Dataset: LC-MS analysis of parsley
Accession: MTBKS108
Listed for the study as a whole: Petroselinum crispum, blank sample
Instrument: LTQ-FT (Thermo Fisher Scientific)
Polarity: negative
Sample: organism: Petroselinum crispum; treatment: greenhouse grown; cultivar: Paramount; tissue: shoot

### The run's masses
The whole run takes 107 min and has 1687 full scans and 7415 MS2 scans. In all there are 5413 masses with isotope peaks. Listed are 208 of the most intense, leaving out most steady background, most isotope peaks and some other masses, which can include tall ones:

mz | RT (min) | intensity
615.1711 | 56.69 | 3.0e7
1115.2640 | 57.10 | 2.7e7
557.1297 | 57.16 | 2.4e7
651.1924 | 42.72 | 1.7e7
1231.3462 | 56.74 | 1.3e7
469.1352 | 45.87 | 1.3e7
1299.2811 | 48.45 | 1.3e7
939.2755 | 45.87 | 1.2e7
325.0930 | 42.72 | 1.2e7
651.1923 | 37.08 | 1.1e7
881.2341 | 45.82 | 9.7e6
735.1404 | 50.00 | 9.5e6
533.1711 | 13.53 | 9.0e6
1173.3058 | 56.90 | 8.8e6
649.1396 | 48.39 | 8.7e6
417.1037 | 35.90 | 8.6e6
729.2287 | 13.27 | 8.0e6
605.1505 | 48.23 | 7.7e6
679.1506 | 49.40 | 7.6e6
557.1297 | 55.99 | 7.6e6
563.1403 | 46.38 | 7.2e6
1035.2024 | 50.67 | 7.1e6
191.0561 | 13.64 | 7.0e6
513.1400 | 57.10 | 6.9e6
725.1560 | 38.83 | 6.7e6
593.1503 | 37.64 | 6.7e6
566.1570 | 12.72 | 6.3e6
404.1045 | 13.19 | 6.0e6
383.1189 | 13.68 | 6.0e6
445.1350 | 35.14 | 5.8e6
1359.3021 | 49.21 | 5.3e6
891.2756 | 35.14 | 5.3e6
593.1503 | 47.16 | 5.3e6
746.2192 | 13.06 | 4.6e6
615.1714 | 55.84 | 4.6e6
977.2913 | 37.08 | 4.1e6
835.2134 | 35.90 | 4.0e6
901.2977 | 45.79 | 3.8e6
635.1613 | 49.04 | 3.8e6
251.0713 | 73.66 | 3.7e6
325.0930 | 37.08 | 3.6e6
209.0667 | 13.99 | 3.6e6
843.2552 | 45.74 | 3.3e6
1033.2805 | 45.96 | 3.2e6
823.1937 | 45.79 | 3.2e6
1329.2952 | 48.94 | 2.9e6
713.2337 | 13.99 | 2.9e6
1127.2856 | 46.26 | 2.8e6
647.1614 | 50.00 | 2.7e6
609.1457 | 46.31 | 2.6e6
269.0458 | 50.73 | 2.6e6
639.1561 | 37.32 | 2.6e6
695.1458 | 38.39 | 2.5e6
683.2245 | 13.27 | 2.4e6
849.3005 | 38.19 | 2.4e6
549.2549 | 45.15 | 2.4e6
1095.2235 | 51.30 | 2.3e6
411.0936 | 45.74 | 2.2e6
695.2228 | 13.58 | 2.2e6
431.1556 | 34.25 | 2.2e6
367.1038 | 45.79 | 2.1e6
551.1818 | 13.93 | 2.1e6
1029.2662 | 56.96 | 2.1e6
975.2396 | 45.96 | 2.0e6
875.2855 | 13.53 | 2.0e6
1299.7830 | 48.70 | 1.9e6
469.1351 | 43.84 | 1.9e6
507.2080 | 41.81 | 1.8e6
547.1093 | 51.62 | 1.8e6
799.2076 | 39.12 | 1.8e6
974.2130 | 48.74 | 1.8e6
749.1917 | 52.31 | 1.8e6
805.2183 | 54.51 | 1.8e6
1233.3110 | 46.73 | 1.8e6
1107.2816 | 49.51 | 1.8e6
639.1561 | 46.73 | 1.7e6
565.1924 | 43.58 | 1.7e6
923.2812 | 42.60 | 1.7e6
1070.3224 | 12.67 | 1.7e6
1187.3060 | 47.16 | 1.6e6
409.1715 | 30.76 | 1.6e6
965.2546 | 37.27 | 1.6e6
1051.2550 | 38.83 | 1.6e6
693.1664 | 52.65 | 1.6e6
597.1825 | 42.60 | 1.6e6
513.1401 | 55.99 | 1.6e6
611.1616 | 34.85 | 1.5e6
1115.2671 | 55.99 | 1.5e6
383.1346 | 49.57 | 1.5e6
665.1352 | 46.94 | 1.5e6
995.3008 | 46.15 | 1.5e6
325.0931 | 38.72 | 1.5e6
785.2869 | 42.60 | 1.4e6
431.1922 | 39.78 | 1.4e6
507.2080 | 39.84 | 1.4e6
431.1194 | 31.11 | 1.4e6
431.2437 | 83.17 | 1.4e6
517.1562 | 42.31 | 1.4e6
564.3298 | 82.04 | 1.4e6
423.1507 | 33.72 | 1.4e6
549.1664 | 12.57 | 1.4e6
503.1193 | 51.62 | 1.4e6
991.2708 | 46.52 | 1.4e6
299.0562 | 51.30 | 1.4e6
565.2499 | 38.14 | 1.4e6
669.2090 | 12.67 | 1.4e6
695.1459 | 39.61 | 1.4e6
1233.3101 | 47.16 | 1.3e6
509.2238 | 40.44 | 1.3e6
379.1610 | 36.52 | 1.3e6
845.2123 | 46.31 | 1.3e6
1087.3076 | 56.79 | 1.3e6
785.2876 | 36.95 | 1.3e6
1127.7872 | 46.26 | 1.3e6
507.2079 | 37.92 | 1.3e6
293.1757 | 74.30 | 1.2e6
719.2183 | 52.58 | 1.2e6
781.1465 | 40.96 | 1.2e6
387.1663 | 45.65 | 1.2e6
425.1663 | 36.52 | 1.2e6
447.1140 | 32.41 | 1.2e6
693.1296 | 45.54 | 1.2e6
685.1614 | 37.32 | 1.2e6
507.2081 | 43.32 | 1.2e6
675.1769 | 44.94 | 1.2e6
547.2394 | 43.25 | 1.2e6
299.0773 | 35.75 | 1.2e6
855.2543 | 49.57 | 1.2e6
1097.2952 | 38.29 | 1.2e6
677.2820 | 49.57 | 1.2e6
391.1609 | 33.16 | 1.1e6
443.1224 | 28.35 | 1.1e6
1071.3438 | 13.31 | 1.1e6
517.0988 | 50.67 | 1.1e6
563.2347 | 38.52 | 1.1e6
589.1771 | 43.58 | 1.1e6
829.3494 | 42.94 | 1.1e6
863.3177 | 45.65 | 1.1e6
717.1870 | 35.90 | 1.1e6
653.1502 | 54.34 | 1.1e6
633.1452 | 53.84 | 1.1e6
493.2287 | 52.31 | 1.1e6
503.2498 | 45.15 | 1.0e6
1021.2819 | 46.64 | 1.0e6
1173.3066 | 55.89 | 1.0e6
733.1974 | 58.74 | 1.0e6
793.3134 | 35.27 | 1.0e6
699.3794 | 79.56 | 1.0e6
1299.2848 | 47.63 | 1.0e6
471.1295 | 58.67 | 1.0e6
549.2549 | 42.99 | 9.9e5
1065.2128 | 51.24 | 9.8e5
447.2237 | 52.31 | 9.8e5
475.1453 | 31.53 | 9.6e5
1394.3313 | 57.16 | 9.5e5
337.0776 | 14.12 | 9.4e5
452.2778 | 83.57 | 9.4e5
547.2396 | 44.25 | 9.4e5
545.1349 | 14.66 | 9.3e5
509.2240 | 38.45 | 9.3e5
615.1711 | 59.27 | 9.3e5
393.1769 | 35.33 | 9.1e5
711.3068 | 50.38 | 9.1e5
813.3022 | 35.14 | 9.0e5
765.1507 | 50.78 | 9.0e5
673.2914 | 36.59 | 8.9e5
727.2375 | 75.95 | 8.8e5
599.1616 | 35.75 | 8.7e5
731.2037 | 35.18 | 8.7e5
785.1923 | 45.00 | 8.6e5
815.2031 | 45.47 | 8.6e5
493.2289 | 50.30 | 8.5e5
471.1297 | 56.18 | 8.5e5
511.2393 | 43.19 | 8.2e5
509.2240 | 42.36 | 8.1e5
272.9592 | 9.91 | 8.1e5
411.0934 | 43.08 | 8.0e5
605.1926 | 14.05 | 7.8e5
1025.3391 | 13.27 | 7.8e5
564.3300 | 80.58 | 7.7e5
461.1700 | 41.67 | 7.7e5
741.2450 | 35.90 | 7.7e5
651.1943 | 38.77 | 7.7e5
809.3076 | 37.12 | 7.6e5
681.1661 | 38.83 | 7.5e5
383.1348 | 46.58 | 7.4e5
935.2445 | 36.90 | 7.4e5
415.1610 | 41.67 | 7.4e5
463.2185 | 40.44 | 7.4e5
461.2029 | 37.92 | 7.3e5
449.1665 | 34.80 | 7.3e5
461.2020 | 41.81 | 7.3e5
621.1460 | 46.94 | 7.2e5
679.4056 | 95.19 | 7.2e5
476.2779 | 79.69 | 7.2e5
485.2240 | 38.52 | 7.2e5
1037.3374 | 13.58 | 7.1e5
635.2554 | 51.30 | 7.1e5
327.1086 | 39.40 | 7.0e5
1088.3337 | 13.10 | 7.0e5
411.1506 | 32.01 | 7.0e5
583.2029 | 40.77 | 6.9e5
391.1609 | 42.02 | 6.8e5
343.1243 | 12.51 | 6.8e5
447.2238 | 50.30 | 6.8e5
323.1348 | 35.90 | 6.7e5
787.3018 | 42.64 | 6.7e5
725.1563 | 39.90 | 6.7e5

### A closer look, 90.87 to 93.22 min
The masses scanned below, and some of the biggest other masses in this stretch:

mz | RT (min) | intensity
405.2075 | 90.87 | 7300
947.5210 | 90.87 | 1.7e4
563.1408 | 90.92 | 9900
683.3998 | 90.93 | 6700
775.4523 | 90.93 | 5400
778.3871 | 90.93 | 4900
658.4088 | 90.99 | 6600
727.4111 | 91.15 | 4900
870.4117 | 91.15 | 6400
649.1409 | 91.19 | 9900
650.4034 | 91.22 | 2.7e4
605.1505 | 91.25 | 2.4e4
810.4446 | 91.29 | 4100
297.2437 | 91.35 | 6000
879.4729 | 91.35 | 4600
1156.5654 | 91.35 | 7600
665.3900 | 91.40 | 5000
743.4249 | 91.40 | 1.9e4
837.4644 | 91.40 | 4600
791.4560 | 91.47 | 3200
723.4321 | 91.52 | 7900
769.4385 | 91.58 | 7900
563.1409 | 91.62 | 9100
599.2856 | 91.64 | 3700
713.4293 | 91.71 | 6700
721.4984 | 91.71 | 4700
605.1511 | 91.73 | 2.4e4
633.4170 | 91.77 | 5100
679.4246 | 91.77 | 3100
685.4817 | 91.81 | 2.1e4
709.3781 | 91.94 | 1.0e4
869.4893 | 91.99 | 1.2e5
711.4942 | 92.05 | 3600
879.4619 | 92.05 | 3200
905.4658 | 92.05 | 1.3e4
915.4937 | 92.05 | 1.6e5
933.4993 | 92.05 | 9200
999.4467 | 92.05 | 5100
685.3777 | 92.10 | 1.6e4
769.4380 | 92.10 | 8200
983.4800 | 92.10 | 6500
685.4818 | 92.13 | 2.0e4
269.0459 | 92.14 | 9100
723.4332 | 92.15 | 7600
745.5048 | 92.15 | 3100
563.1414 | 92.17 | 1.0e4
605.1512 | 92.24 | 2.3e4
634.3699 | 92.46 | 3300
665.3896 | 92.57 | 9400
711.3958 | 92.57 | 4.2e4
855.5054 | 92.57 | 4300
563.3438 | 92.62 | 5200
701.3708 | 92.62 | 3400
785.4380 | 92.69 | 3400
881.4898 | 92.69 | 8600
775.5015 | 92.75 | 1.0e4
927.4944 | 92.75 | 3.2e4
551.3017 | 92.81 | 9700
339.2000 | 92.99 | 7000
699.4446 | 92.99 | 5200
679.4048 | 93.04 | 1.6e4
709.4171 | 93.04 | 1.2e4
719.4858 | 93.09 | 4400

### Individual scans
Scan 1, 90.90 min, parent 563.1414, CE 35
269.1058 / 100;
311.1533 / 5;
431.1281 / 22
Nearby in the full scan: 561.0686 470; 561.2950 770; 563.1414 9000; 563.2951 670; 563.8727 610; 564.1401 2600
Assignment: Composition C26H27O14-; not identified further. A better scan would help confirm this. Much of the strong signal is not assigned to this ion.

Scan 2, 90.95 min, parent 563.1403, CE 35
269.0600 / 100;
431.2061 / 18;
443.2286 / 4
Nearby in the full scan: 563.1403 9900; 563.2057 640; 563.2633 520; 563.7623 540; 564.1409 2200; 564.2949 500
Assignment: Composition C26H27O14-; not identified further. A better scan would help confirm this.
Ranked candidates for C26H28O14 [M-H]-: Apiin, O=c1cc(-c2ccc(O)cc2)oc2cc(OC3OC(CO)C(O)C(O)C3OC3OCC(O)(CO)C3O)cc(O)c12, p=0.12; O=c1cc(-c2ccc(O)cc2)oc2cc(OC3OC(CO)C(OC4OCC(O)(CO)C4O)C(O)C3O)cc(O)c12, p=0.03; none of these, p=0.85

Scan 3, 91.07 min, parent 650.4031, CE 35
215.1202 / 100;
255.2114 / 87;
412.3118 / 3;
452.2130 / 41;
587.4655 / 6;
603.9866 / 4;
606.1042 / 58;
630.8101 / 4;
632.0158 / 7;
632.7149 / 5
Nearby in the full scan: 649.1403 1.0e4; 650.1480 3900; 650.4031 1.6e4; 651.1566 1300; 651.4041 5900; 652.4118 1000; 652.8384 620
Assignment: Tentative composition C32H61NO10P-.
Peak formulas, by exact mass: 255.2114 C19H27-

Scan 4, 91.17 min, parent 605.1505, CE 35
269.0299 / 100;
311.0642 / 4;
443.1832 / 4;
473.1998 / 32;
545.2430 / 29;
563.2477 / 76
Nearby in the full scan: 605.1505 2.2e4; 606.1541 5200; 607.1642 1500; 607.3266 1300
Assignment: Tentative composition C28H29O15-. A better scan would help confirm this. Much of the strong signal is not assigned to this ion.

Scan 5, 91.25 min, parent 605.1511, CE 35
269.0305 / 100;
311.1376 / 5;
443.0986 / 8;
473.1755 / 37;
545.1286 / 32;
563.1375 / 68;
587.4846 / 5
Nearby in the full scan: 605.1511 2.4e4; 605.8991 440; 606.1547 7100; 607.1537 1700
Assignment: Tentative composition C28H29O15-.
Peak formulas, by exact mass: 269.0305 C11H9O8-; 443.0986 C22H19O10-; 545.1286 C26H25O13- (loss of C2H4O2)

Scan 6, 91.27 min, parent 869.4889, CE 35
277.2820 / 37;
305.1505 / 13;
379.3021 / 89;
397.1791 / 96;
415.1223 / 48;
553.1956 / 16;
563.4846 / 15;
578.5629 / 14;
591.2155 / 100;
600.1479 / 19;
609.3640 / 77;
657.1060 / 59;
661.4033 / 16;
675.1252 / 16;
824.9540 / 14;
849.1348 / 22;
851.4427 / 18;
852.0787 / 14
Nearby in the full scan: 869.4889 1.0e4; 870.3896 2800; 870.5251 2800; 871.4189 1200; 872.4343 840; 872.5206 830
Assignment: Tentative composition C45H73O16-. A better scan would help confirm this.

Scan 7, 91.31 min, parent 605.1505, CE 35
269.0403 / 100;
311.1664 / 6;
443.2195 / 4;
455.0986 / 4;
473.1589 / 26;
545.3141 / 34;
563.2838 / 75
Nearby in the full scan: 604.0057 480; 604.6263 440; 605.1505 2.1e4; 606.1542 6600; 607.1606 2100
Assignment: Tentative composition C28H29O15-. A better scan would help confirm this. Much of the strong signal is not assigned to this ion.

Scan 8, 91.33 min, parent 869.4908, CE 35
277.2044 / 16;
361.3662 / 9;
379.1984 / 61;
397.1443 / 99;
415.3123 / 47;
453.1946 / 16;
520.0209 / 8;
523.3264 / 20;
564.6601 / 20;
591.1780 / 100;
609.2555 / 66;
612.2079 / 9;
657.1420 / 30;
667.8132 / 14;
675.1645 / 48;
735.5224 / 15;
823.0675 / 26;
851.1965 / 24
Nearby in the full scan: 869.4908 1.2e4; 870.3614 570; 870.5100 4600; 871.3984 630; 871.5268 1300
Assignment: Tentative composition C45H73O16-. A better scan would help confirm this. Much of the strong signal is not assigned to this ion.

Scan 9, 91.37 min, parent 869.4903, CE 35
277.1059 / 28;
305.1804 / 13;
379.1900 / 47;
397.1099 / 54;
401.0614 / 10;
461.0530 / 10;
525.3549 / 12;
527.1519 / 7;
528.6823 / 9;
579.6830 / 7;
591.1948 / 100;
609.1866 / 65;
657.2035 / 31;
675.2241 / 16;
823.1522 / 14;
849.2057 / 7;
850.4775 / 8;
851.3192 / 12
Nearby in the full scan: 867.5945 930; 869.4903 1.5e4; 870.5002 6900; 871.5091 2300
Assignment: Tentative composition C45H73O16-. A better scan would help confirm this.
Peak formulas, by exact mass: 379.1900 C24H27O4-; 397.1099 C25H17O5-; 591.1948 C25H35O16-

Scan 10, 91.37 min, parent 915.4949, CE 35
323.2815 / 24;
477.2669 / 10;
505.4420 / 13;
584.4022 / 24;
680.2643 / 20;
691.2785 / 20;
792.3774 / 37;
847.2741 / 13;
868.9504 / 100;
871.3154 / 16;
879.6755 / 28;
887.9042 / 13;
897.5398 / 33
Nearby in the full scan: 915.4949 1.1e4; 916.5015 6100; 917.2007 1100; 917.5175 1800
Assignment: Appears at about the same time as scan 6, and together they fit one molecule, C45H74O16, as [M-H]- there and [M+HCOO]- here. So this ion is probably C46H75O18-.

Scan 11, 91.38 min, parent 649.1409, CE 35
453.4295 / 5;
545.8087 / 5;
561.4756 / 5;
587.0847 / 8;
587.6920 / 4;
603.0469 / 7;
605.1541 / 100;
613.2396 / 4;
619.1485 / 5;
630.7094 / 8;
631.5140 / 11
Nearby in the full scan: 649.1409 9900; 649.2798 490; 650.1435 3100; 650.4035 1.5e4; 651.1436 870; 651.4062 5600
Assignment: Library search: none. Tentative formulas, best first: C29H29O17- 0.38.

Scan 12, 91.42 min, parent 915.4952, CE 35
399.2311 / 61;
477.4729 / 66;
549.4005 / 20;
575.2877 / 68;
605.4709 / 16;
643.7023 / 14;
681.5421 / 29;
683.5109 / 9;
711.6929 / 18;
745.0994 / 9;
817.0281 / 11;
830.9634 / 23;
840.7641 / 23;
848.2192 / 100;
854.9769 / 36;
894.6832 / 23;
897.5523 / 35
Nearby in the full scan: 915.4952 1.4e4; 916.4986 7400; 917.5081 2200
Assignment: Appears at about the same time as scan 6, and together they fit one molecule, C45H74O16, as [M-H]- there and [M+HCOO]- here. So this ion is probably C46H75O18-.

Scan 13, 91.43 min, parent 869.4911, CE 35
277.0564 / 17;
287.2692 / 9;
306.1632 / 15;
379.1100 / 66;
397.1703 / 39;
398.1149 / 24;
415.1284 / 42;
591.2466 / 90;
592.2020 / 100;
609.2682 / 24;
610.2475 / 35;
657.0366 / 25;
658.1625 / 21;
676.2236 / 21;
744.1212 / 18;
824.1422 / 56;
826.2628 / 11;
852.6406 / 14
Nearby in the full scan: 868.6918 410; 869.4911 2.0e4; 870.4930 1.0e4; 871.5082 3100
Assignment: Tentative composition C45H73O16-. A better scan would help confirm this.

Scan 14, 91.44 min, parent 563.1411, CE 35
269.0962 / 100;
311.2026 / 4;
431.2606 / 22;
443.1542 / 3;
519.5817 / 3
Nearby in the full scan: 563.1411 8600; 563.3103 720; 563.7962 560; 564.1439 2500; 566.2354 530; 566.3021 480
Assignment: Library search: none. Tentative formulas, best first: C26H27O14- 0.84. If right, neutral C26H28O14, [M-H]-.

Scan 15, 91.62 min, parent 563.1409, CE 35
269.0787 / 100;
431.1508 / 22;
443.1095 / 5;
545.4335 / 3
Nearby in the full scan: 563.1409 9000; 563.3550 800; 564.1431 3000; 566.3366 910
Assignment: Tentative composition C26H27O14-. A better scan would help confirm this. Much of the strong signal is not assigned to this ion.

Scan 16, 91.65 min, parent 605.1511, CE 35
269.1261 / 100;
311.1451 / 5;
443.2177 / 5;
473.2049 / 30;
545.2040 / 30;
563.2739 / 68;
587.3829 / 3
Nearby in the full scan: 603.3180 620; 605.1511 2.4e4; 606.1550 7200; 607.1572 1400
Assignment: Tentative composition C28H29O15-. A better scan would help confirm this. Much of the strong signal is not assigned to this ion.

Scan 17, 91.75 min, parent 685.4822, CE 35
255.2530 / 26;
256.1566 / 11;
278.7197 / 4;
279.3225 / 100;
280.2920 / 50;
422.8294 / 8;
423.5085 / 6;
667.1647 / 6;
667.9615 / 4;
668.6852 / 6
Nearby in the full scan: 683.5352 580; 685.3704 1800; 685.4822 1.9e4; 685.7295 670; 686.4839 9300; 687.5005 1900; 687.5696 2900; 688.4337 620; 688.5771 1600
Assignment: Tentative composition C38H70O8P-. A better scan would help confirm this. Much of the strong signal is not assigned to this ion.

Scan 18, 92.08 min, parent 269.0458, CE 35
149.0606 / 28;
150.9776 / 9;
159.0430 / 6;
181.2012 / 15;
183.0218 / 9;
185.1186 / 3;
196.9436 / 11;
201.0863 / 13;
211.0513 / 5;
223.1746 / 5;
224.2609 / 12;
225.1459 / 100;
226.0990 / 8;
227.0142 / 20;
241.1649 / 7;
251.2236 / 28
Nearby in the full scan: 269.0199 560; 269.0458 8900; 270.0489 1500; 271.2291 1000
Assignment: Tentative composition C15H9O5-. Much of the strong signal is not assigned to this ion.

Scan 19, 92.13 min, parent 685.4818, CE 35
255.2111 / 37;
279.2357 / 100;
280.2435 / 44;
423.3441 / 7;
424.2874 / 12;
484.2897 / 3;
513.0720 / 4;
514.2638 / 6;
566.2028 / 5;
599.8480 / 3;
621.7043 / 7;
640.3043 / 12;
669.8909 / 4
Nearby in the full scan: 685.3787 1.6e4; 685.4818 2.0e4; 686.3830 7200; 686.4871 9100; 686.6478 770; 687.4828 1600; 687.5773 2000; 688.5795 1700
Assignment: Tentative composition C38H70O8P-.

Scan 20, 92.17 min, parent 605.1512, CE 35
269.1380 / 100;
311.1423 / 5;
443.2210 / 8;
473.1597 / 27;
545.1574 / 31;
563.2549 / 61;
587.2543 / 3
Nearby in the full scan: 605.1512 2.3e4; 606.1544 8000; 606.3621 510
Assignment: Tentative composition C28H29O15-. A better scan would help confirm this. Much of the strong signal is not assigned to this ion.

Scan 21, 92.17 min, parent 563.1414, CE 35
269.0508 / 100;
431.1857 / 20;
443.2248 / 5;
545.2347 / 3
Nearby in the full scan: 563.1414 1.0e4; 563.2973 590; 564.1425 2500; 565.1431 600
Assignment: C26H27O14-; most likely C26H28O14 as [M-H]-. No structure assigned.
Peak formulas, by exact mass: 269.0508 C8H13O10-
Ranked candidates for C26H28O14 [M-H]-: Apiin, O=c1cc(-c2ccc(O)cc2)oc2cc(OC3OC(CO)C(O)C(O)C3OC3OCC(O)(CO)C3O)cc(O)c12, p=0.29; 7-O-[beta-arabinopyranosyl-(1->6)-glucosyl]apigenin, O=c1cc(-c2ccc(O)cc2)oc2cc(OC3OC(COC4OCC(O)C(O)C4O)C(O)C(O)C3O)cc(O)c12, p=0.05; none of these, p=0.66

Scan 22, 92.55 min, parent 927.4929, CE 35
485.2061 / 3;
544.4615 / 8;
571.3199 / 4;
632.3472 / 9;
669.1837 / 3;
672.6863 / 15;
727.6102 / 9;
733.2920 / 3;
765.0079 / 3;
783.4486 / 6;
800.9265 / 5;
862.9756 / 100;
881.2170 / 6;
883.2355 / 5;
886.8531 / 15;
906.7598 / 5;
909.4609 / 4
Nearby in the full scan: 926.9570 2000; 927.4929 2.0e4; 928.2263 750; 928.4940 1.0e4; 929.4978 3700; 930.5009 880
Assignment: Tentative composition C47H75O18-. A better scan would help confirm this. Much of the strong signal is not assigned to this ion.

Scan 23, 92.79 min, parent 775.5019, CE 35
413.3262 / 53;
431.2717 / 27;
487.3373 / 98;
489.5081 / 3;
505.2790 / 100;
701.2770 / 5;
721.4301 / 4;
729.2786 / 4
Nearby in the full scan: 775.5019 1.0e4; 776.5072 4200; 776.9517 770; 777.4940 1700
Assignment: Tentative composition C44H71O11-. A better scan would help confirm this.
Peak formulas, by exact mass: 413.3262 C24H45O5-; 505.2790 C28H41O8-

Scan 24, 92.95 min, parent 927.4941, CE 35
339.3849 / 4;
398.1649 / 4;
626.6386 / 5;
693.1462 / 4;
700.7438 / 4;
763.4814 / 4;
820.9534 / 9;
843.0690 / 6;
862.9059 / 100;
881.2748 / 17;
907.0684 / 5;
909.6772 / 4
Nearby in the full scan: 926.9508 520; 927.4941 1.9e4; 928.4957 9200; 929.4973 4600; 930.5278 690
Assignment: Tentative composition C47H75O18-. Much of the strong signal is not assigned to this ion.

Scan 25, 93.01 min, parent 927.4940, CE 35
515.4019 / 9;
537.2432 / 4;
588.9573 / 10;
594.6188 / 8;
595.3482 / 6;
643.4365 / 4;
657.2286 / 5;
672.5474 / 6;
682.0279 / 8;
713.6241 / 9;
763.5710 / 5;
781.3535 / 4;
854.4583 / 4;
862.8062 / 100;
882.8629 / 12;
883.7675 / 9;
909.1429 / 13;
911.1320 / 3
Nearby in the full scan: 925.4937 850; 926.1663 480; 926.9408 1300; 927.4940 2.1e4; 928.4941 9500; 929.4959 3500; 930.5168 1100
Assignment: Tentative composition C47H75O18-. A better scan would help confirm this. Much of the strong signal is not assigned to this ion.

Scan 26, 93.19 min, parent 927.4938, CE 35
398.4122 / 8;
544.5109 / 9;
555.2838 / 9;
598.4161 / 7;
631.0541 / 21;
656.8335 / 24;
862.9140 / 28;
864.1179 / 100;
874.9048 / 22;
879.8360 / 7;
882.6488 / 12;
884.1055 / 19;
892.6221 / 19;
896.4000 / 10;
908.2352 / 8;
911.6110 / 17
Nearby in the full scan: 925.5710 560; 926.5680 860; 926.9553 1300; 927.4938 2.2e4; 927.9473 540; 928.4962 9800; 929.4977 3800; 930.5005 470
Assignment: Tentative composition C47H75O18-. A better scan would help confirm this. Much of the strong signal is not assigned to this ion.

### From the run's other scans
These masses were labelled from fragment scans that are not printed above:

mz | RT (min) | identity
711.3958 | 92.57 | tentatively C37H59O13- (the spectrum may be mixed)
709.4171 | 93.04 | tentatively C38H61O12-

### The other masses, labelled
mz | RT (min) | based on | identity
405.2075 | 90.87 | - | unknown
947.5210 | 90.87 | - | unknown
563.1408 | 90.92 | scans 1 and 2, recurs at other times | probably C26H27O14- (the spectrum may be mixed) (perhaps background, or a peak's tail)
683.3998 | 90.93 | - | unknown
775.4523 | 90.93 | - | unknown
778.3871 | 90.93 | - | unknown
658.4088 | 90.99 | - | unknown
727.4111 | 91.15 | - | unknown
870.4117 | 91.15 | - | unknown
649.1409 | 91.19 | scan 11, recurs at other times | unknown (perhaps background, or a peak's tail)
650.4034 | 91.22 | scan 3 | tentatively C32H61NO10P-
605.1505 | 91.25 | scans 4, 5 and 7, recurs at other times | tentatively C28H29O15- (the spectrum may be mixed) (perhaps background, or a peak's tail)
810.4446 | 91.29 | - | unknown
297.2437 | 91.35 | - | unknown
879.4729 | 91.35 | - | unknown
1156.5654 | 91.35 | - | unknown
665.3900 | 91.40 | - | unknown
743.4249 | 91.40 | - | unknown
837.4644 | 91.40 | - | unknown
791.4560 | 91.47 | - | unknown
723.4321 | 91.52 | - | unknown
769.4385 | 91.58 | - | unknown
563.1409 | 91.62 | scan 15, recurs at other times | tentatively C26H27O14- (the spectrum may be mixed) (perhaps background, or a peak's tail)
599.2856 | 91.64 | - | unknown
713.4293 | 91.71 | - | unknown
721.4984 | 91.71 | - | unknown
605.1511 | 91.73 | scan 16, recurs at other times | tentatively C28H29O15- (the spectrum may be mixed) (perhaps background, or a peak's tail)
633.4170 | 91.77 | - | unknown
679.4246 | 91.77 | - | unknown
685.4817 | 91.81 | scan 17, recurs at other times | tentatively C38H70O8P- (the spectrum may be mixed) (perhaps background, or a peak's tail)
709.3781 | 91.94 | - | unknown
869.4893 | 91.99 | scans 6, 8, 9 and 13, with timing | probably [M-H]- of the molecule that gives 915.4937 (tentatively C45H74O16)
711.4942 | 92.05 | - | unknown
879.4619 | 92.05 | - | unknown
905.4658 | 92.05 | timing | probably [M+Cl]- of the molecule that gives 915.4937 (tentatively C45H74O16)
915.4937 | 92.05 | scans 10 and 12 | tentatively C46H75O18- (the spectrum may be mixed), which with 869.4893, 905.4658 and 983.4800 fits [M+HCOO]- of C45H74O16
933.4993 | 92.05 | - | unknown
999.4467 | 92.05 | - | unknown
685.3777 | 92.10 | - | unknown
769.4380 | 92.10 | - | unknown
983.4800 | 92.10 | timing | probably [M+HCOO+HCOONa]- of the molecule that gives 915.4937 (tentatively C45H74O16)
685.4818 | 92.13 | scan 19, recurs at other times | tentatively C38H70O8P- (perhaps background, or a peak's tail)
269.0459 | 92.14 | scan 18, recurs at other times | tentatively C15H9O5- (the spectrum may be mixed) (perhaps background, or a peak's tail)
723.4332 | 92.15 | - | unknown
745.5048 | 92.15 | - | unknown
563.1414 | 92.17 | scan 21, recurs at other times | probably C26H28O14 [M-H]- (perhaps background, or a peak's tail)
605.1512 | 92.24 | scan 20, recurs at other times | tentatively C28H29O15- (the spectrum may be mixed) (perhaps background, or a peak's tail)
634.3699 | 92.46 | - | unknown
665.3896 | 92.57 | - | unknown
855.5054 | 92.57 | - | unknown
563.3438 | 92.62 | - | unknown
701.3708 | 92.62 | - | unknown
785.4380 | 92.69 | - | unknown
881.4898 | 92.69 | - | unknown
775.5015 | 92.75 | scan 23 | tentatively C44H71O11-
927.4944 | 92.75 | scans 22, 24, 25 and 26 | tentatively C47H75O18- (the spectrum may be mixed)
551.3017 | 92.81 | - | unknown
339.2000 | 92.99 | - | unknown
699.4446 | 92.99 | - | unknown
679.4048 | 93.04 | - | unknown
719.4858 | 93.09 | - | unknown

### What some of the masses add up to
- At 92.05 min, 4 masses probably come from one molecule, C45H74O16: 915.4937 [M+HCOO]-, 869.4893 [M-H]-, 905.4658 [M+Cl]- and 983.4800 [M+HCOO+HCOONa]-.